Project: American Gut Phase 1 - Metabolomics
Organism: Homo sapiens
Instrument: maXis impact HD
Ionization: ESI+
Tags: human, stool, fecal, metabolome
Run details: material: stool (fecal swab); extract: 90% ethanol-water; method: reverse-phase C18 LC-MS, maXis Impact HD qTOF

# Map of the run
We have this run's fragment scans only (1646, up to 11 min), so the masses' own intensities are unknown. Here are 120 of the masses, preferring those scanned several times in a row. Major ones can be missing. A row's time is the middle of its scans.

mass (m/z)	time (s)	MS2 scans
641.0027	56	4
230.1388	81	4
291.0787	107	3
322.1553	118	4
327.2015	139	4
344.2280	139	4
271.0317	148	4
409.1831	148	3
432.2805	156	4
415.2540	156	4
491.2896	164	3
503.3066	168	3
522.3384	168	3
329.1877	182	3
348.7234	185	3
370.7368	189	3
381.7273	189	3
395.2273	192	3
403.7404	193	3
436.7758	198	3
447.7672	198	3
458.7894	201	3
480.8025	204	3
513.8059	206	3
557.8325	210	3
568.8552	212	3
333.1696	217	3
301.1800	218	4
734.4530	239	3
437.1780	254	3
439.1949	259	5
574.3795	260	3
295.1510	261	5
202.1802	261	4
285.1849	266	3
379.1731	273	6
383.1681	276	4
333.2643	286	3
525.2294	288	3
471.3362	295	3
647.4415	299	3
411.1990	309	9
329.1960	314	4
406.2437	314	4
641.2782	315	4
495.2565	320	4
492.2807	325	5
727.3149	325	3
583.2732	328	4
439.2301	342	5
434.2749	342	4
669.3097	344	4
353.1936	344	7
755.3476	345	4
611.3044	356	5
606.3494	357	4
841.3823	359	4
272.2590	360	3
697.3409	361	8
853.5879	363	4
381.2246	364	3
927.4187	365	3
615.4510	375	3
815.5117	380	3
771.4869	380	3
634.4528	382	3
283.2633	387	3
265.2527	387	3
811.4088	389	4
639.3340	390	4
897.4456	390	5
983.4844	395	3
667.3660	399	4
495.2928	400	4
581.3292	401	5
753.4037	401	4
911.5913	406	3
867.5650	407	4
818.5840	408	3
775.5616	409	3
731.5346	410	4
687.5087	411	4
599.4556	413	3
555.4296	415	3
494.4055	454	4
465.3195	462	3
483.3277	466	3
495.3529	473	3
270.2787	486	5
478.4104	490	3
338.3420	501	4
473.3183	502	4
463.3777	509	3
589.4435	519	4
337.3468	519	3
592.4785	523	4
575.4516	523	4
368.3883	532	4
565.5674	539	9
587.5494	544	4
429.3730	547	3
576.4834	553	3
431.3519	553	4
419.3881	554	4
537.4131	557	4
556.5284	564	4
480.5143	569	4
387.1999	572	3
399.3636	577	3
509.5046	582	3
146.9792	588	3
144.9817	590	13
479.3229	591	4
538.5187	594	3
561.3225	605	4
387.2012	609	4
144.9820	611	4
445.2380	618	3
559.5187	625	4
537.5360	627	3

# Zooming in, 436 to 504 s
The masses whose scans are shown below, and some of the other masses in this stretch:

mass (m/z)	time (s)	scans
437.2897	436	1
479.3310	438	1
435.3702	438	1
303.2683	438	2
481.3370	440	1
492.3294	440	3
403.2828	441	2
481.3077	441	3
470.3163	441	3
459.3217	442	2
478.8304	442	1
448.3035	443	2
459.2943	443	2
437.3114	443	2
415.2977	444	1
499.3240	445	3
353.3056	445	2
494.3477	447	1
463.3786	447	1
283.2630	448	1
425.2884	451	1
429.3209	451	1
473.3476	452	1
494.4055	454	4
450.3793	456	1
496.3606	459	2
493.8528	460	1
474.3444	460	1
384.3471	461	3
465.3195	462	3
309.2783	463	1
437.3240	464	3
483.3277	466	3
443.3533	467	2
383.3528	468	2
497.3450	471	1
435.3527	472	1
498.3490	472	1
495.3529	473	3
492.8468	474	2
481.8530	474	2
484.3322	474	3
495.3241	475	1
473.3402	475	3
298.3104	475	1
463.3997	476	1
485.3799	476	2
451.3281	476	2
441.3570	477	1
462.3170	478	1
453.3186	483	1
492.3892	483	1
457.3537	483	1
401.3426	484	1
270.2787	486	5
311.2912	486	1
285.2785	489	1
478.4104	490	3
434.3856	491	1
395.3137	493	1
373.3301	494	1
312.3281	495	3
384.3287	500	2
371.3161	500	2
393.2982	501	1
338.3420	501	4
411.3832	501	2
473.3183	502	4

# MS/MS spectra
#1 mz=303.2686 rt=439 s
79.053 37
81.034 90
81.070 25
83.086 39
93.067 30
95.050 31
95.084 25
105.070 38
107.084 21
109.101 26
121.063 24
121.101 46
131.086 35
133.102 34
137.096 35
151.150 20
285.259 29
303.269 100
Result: Ion formula C21H35O+; adduct and structure open.
Ranked candidates for C21H34O [M+H]+:
11% 2-[(8Z,11Z)-heptadeca-8,11-dienyl]furan, CCCCCC=CCC=CCCCCCCCc1ccco1
89% other
Peaks:
303.269: precursor
285.259: C21H33+ (loss of H2O)
137.096: C9H13O+ (loss of C12H22)
131.086: C10H11+ (loss of C11H24O)
121.101: C9H13+ (loss of C12H22O)
109.101: C8H13+ (loss of C13H22O)
105.070: C8H9+ (loss of C13H26O)
95.084: C7H11+
95.050: C6H7O+
81.070: C6H9+
81.034: C5H5O+
79.053: C6H7+

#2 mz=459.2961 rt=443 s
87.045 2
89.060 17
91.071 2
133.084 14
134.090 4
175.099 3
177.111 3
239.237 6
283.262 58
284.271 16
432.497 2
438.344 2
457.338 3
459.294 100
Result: Losses from the precursor: C6H8O6 to 283.262. By mass alone: 89.060 C4H9O2+. Often a marker: 89.060 (polyethylene glycol unit); isomers are possible.

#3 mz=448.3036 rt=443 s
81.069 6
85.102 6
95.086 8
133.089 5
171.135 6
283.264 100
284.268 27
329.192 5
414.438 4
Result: Ion formula C26H42NO5+; adduct and structure open. A better scan would help confirm this.
Peaks:
283.264: C18H35O2+ (loss of C8H7NO3)
95.086: C7H11+
85.102: C6H13+
81.069: C6H9+

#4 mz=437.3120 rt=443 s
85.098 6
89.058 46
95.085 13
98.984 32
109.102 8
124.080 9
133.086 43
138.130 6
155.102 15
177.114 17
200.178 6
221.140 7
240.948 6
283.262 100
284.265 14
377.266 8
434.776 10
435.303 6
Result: Tentative composition C22H45O8+. A better scan would help confirm this.
Peaks:
283.262: C18H35O2+ (loss of C4H10O6)
95.085: C7H11+

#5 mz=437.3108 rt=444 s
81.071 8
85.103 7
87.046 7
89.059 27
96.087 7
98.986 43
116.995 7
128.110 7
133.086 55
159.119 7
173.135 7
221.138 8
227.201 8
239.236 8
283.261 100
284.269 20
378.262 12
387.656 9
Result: Tentative composition C22H45O8+. A better scan would help confirm this.

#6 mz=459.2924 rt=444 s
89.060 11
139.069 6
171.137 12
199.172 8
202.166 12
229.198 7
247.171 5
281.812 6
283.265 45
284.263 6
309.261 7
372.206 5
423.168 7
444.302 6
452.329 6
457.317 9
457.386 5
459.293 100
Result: Tentative composition C24H43O8+. A better scan would help confirm this.

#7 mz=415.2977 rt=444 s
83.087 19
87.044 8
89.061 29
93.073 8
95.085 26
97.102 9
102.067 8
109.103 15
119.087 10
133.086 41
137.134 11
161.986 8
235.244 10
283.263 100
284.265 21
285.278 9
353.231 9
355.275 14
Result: Losses from the precursor: C2H4O2 to 355.275. By mass alone: 97.102 C7H13+, 95.085 C7H11+, 87.044 C4H7O2+.

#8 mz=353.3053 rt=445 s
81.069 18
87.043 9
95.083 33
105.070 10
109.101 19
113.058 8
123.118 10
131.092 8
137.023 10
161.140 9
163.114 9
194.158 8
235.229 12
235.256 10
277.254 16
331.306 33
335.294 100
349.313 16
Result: Ion formula C22H41O3+; adduct and structure open.
Peaks:
335.294: C22H39O2+ (loss of H2O)
277.254: C19H33O+ (loss of C3H8O2)
123.118: C9H15+
109.101: C8H13+
105.070: C8H9+
81.069: C6H9+

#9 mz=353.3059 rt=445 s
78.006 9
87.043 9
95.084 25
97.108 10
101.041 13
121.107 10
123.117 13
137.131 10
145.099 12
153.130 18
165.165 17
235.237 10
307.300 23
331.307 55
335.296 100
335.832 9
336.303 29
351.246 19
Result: Tentative composition C22H41O3+.
Ranked candidates for C22H40O3 [M+H]+:
9% 5-hexyl-4-hydroxy-2-undecyl-2,3-dihydropyran-6-one, CCCCCCCCCCCC1CC(O)=C(CCCCCC)C(=O)O1
6% CC(=O)OCCC(C)CCC1C(C)(O)CCC2C(C)(C)CCCC21C
4% Tornabeatin D, CCCCCCCCCCCCCCCC=C1CC(C)(CO)OC1=O
81% other
Peaks:
335.296: C22H39O2+ (loss of H2O)
307.300: C21H39O+ (loss of CH2O2)
137.131: C10H17+
123.117: C9H15+
87.043: C4H7O2+

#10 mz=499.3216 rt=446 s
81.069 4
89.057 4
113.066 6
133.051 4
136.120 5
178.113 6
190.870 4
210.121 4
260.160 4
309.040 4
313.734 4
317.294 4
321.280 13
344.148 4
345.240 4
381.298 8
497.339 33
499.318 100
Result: By mass alone: 81.069 C6H9+.

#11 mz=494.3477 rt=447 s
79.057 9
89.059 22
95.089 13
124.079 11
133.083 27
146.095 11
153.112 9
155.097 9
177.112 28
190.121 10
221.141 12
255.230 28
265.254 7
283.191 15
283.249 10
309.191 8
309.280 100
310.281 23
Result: Tentative composition C28H48NO6+.
Peaks:
309.280: C20H37O2+ (loss of C8H11NO4)
283.191: C16H27O4+
255.230: C16H31O2+

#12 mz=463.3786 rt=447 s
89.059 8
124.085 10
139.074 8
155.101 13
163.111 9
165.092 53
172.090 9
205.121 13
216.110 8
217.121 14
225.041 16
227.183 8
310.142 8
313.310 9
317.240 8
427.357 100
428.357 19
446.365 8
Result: Tentative composition C29H51O4+.
Peaks:
427.357: C29H47O2+ (loss of 2 H2O)
313.310: C20H41O2+ (loss of C9H10O2)
217.121: C14H17O2+
205.121: C13H17O2+
163.111: C11H15O+
139.074: C8H11O2+

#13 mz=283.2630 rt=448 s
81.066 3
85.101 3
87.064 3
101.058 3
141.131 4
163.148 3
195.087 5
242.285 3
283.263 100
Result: Tentative composition C18H35O2+.

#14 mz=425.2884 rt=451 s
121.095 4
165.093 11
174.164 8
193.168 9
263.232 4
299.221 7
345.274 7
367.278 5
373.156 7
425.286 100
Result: Tentative composition C22H42NaO6+. A better scan would help confirm this.

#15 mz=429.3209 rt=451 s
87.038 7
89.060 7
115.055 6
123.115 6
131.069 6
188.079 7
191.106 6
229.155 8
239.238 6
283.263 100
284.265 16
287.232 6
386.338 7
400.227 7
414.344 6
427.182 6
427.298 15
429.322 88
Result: Tentative composition C24H45O6+.
Peaks:
429.322: precursor
283.263: C18H35O2+ (loss of C6H10O4)
239.238: C16H31O+ (loss of C8H14O5)
191.106: C12H15O2+
131.069: C6H11O3+
115.055: C9H7+

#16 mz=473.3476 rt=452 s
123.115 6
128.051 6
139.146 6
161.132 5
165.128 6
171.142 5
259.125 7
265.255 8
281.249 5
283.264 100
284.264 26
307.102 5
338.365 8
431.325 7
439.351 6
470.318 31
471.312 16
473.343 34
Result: Tentative composition C26H49O7+.
Ranked candidates for C26H48O7 [M+H]+:
7% CCCCCCCCC=CCCCCCCCC(=O)OCC1OC(OCC)C(O)C(O)C1O
3% bkos#36, CC1OC(OCCCCCCCCCCCCCCCCCC(=O)CC(=O)O)C(O)CC1O
3% bkas#36, CC(CCCCCCCCCCCCCCCC(=O)CC(=O)O)OC1OC(C)C(O)CC1O
87% other
Peaks:
473.343: precursor
283.264: C18H35O2+ (loss of C8H14O5)
165.128: C11H17O+
161.132: C12H17+

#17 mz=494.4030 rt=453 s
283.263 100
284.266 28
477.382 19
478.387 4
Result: Ion formula C26H56NO7+; adduct and structure open. Some main peaks are unassigned, so the spectrum may be mixed.

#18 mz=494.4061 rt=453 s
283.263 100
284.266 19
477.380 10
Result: Ion formula C26H56NO7+; adduct and structure open. Some main peaks are unassigned, so the spectrum may be mixed.

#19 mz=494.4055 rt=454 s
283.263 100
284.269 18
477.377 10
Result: Ion formula C26H56NO7+; adduct and structure open. Some main peaks are unassigned, so the spectrum may be mixed.

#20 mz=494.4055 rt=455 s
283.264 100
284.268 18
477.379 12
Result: Ion formula C26H56NO7+; adduct and structure open. Some main peaks are unassigned, so the spectrum may be mixed.

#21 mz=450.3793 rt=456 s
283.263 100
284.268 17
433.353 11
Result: Ion formula C24H52NO6+; adduct and structure open. Some main peaks are unassigned, so the spectrum may be mixed.

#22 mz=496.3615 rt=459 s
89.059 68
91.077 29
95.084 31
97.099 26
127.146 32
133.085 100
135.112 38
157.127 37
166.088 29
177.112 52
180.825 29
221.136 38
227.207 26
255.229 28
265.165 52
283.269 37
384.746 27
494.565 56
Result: Tentative composition C28H50NO6+. A better scan would help confirm this.

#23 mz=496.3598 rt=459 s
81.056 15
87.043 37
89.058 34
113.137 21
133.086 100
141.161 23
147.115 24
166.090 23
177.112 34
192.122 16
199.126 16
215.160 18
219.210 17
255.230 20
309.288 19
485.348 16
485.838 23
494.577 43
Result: Tentative composition C28H50NO6+. A better scan would help confirm this.

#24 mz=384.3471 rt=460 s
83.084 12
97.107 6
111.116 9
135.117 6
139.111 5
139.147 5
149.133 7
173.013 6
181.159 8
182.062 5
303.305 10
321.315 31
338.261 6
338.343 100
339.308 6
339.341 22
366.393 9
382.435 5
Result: Ion formula C23H46NO3+; adduct and structure open.

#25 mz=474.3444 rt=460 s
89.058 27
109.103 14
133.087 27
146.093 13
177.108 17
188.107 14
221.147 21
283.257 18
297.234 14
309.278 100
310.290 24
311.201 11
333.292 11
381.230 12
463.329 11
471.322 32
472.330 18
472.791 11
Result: No annotation.

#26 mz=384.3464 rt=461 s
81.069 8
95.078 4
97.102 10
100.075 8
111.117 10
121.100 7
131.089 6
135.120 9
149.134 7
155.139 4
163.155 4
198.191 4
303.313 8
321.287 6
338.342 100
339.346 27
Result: Likely 4-hydroxy-1-octadecylpyrrolidine-2-carboxylic acid, CCCCCCCCCCCCCCCCCCN1CC(O)CC1C(=O)O or a close isomer (C23H45NO3, [M+H]+).
Ranked candidates for C23H45NO3 [M+H]+:
21% 4-hydroxy-1-octadecylpyrrolidine-2-carboxylic acid, CCCCCCCCCCCCCCCCCCN1CC(O)CC1C(=O)O
79% other
Peaks:
338.342: C22H44NO+ (loss of CH2O2)
111.117: C8H15+
100.075: C5H10NO+
81.069: C6H9+

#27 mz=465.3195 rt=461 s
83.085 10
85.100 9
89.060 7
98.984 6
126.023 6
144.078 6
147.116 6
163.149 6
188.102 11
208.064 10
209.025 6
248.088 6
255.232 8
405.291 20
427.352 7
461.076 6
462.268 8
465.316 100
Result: By mass alone: 147.116 C11H15+, 89.060 C4H9O2+, 85.100 C6H13+, 83.085 C6H11+. Often a marker: 89.060 (polyethylene glycol unit); isomers are possible.

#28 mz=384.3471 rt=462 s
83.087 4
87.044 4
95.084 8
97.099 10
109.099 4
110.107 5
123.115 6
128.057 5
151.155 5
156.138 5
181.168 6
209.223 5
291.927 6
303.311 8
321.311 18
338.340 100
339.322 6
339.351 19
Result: Likely formula C23H45NO3 ([M+H]+, ion C23H46NO3+).
Peaks:
338.340: C22H44NO+ (loss of CH2O2)
156.138: C9H18NO+
87.044: C4H7O2+

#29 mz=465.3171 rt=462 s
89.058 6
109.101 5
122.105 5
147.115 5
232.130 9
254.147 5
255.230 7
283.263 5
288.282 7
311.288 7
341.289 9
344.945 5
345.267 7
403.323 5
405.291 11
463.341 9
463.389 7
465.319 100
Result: Tentative composition C25H46NaO6+. A better scan would help confirm this.

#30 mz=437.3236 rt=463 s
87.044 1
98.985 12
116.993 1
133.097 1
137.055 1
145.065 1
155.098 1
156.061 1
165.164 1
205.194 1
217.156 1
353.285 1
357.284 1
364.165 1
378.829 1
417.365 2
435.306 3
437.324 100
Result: Tentative composition C24H46NaO5+. This ion alone may not settle the call.
Peaks:
437.324: precursor
217.156: C13H22NaO+
205.194: C15H25+
165.164: C12H21+
145.065: C10H9O+
87.044: C4H7O2+

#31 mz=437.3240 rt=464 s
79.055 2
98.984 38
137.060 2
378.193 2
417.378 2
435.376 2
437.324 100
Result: Tentative composition C24H46NaO5+. This ion alone may not settle the call.
Peaks:
437.324: precursor
137.060: C8H9O2+

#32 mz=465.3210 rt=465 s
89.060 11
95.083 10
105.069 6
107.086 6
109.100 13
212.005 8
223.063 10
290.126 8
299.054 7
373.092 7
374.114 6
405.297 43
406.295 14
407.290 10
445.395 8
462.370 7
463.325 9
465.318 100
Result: Tentative composition C27H45O6+.

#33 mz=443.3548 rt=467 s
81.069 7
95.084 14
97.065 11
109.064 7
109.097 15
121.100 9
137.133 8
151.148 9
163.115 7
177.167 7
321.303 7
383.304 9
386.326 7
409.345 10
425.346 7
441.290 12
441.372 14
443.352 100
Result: Tentative composition C29H47O3+. A better scan would help confirm this.

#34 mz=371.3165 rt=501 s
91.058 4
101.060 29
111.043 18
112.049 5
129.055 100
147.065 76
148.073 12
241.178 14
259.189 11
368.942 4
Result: Formula C22H42O4, ion [M+H]+. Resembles Di(2-ethylhexyl) adipate (CCCCC(CC)COC(=O)CCCCC(=O)OCC(CC)CCCC) but not peak for peak; possibly an isomer. Class: Lipids and lipid-like molecules / Fatty Acyls.
Peaks:
259.189: C14H27O4+ (loss of C8H16)
241.178: C14H25O3+ (loss of C8H18O)
147.065: C6H11O4+
129.055: C6H9O3+
111.043: C6H7O2+
101.060: C5H9O2+

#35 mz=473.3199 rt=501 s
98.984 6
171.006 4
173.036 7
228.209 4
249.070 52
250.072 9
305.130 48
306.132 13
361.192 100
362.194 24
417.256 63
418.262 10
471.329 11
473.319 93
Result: Likely formula C29H45O3P ([M+H]+, ion C29H46O3P+).
Ranked candidates for C29H45O3P [M+H]+:
25% CC(C)(C)c1ccc(OP(C)(=O)Oc2ccc(C(C)(C)C)cc2C(C)(C)C)c(C(C)(C)C)c1
14% bis(2,4-ditert-butylphenyl) methyl phosphite, COP(Oc1ccc(C(C)(C)C)cc1C(C)(C)C)Oc1ccc(C(C)(C)C)cc1C(C)(C)C
11% Cc1cc(C(C)(C)C)c(OP(O)Oc2ccc(C(C)(C)C)cc2C(C)(C)C)c(C(C)(C)C)c1
50% other
Peaks:
473.319: precursor
417.256: C25H38O3P+ (loss of C4H8)
361.192: C21H30O3P+ (loss of C8H16)
305.130: C17H22O3P+ (loss of C12H24)
173.036: C7H10O3P+

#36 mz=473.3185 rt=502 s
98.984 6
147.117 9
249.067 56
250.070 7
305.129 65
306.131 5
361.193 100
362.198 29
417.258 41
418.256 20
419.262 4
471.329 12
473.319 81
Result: Likely formula C29H45O3P ([M+H]+, ion C29H46O3P+). Likely class: Benzene and substituted derivatives.
Ranked candidates for C29H45O3P [M+H]+:
25% CC(C)(C)c1ccc(OP(C)(=O)Oc2ccc(C(C)(C)C)cc2C(C)(C)C)c(C(C)(C)C)c1
14% bis(2,4-ditert-butylphenyl) methyl phosphite, COP(Oc1ccc(C(C)(C)C)cc1C(C)(C)C)Oc1ccc(C(C)(C)C)cc1C(C)(C)C
11% Cc1cc(C(C)(C)C)c(OP(O)Oc2ccc(C(C)(C)C)cc2C(C)(C)C)c(C(C)(C)C)c1
50% other
Peaks:
473.319: precursor
361.193: C21H30O3P+ (loss of C8H16)
305.129: C17H22O3P+ (loss of C12H24)
249.067: C13H14O3P+
147.117: C11H15+

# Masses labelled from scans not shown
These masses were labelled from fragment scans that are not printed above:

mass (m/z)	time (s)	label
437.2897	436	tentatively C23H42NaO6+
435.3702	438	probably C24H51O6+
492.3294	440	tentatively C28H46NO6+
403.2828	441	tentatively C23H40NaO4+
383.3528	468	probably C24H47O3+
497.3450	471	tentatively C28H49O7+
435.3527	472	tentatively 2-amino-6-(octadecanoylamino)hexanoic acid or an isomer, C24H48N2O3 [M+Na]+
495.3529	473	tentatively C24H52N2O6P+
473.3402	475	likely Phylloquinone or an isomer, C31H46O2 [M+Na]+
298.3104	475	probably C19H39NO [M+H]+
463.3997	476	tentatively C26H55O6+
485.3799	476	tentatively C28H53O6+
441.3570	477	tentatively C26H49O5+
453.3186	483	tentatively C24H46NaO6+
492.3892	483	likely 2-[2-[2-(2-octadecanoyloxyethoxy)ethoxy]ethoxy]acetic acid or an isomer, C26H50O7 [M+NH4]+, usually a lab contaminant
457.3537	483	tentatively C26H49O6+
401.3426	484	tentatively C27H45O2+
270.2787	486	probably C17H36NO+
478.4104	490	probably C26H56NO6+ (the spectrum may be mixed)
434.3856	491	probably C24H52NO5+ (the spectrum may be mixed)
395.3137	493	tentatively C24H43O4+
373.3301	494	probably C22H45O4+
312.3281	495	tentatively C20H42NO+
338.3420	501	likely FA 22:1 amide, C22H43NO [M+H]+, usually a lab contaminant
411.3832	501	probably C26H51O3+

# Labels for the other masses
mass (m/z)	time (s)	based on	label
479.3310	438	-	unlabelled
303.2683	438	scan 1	C21H35O+
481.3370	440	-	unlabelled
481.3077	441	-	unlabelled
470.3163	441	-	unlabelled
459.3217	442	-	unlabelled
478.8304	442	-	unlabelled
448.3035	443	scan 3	probably C26H42NO5+
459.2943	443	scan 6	tentatively C24H43O8+
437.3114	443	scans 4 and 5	tentatively C22H45O8+
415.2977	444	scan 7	unlabelled
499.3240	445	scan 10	unlabelled
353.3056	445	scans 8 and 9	C22H41O3+
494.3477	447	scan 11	tentatively C28H48NO6+
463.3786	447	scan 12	tentatively C29H51O4+
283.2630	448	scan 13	tentatively C18H35O2+
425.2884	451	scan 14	tentatively C22H42NaO6+
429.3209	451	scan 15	tentatively C24H45O6+
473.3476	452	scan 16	tentatively C26H49O7+
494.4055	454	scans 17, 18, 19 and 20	probably C26H56NO7+ (the spectrum may be mixed)
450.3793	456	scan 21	probably C24H52NO6+ (the spectrum may be mixed)
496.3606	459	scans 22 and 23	tentatively C28H50NO6+
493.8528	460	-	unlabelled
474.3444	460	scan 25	unlabelled
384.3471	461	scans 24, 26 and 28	likely 4-hydroxy-1-octadecylpyrrolidine-2-carboxylic acid or an isomer, C23H45NO3 [M+H]+
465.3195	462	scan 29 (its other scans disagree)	tentatively C25H46NaO6+
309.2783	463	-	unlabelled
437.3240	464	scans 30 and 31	tentatively C24H46NaO5+
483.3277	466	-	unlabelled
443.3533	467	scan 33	tentatively C29H47O3+
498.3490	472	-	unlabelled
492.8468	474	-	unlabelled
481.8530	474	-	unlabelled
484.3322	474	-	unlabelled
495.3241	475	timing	probably [M+2Na-H]+ of the molecule that gives 473.3402 (likely Phylloquinone or an isomer)
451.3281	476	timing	probably [M+K]+ of the molecule that gives 435.3527 (tentatively 2-amino-6-(octadecanoylamino)hexanoic acid or an isomer)
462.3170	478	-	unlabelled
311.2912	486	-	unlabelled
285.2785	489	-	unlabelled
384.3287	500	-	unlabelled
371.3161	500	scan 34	tentatively Di(2-ethylhexyl) adipate or an isomer, C22H42O4 [M+H]+, usually a lab contaminant
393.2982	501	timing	probably [M+Na]+ of the molecule that gives 371.3161 (tentatively Di(2-ethylhexyl) adipate or an isomer), usually a lab contaminant
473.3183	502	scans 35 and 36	probably C29H45O3P [M+H]+

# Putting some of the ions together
- At 472 s, 2 masses probably come from one molecule, tentatively 2-amino-6-(octadecanoylamino)hexanoic acid or an isomer (C24H48N2O3): 435.3527 [M+Na]+ and 451.3281 [M+K]+.
- At 475 s, 2 masses probably come from one molecule, likely Phylloquinone or an isomer (C31H46O2): 473.3402 [M+Na]+ and 495.3241 [M+2Na-H]+.
- At 500 s, 2 masses probably come from one molecule, tentatively Di(2-ethylhexyl) adipate or an isomer (C22H42O4), usually a lab contaminant: 371.3161 [M+H]+ and 393.2982 [M+Na]+.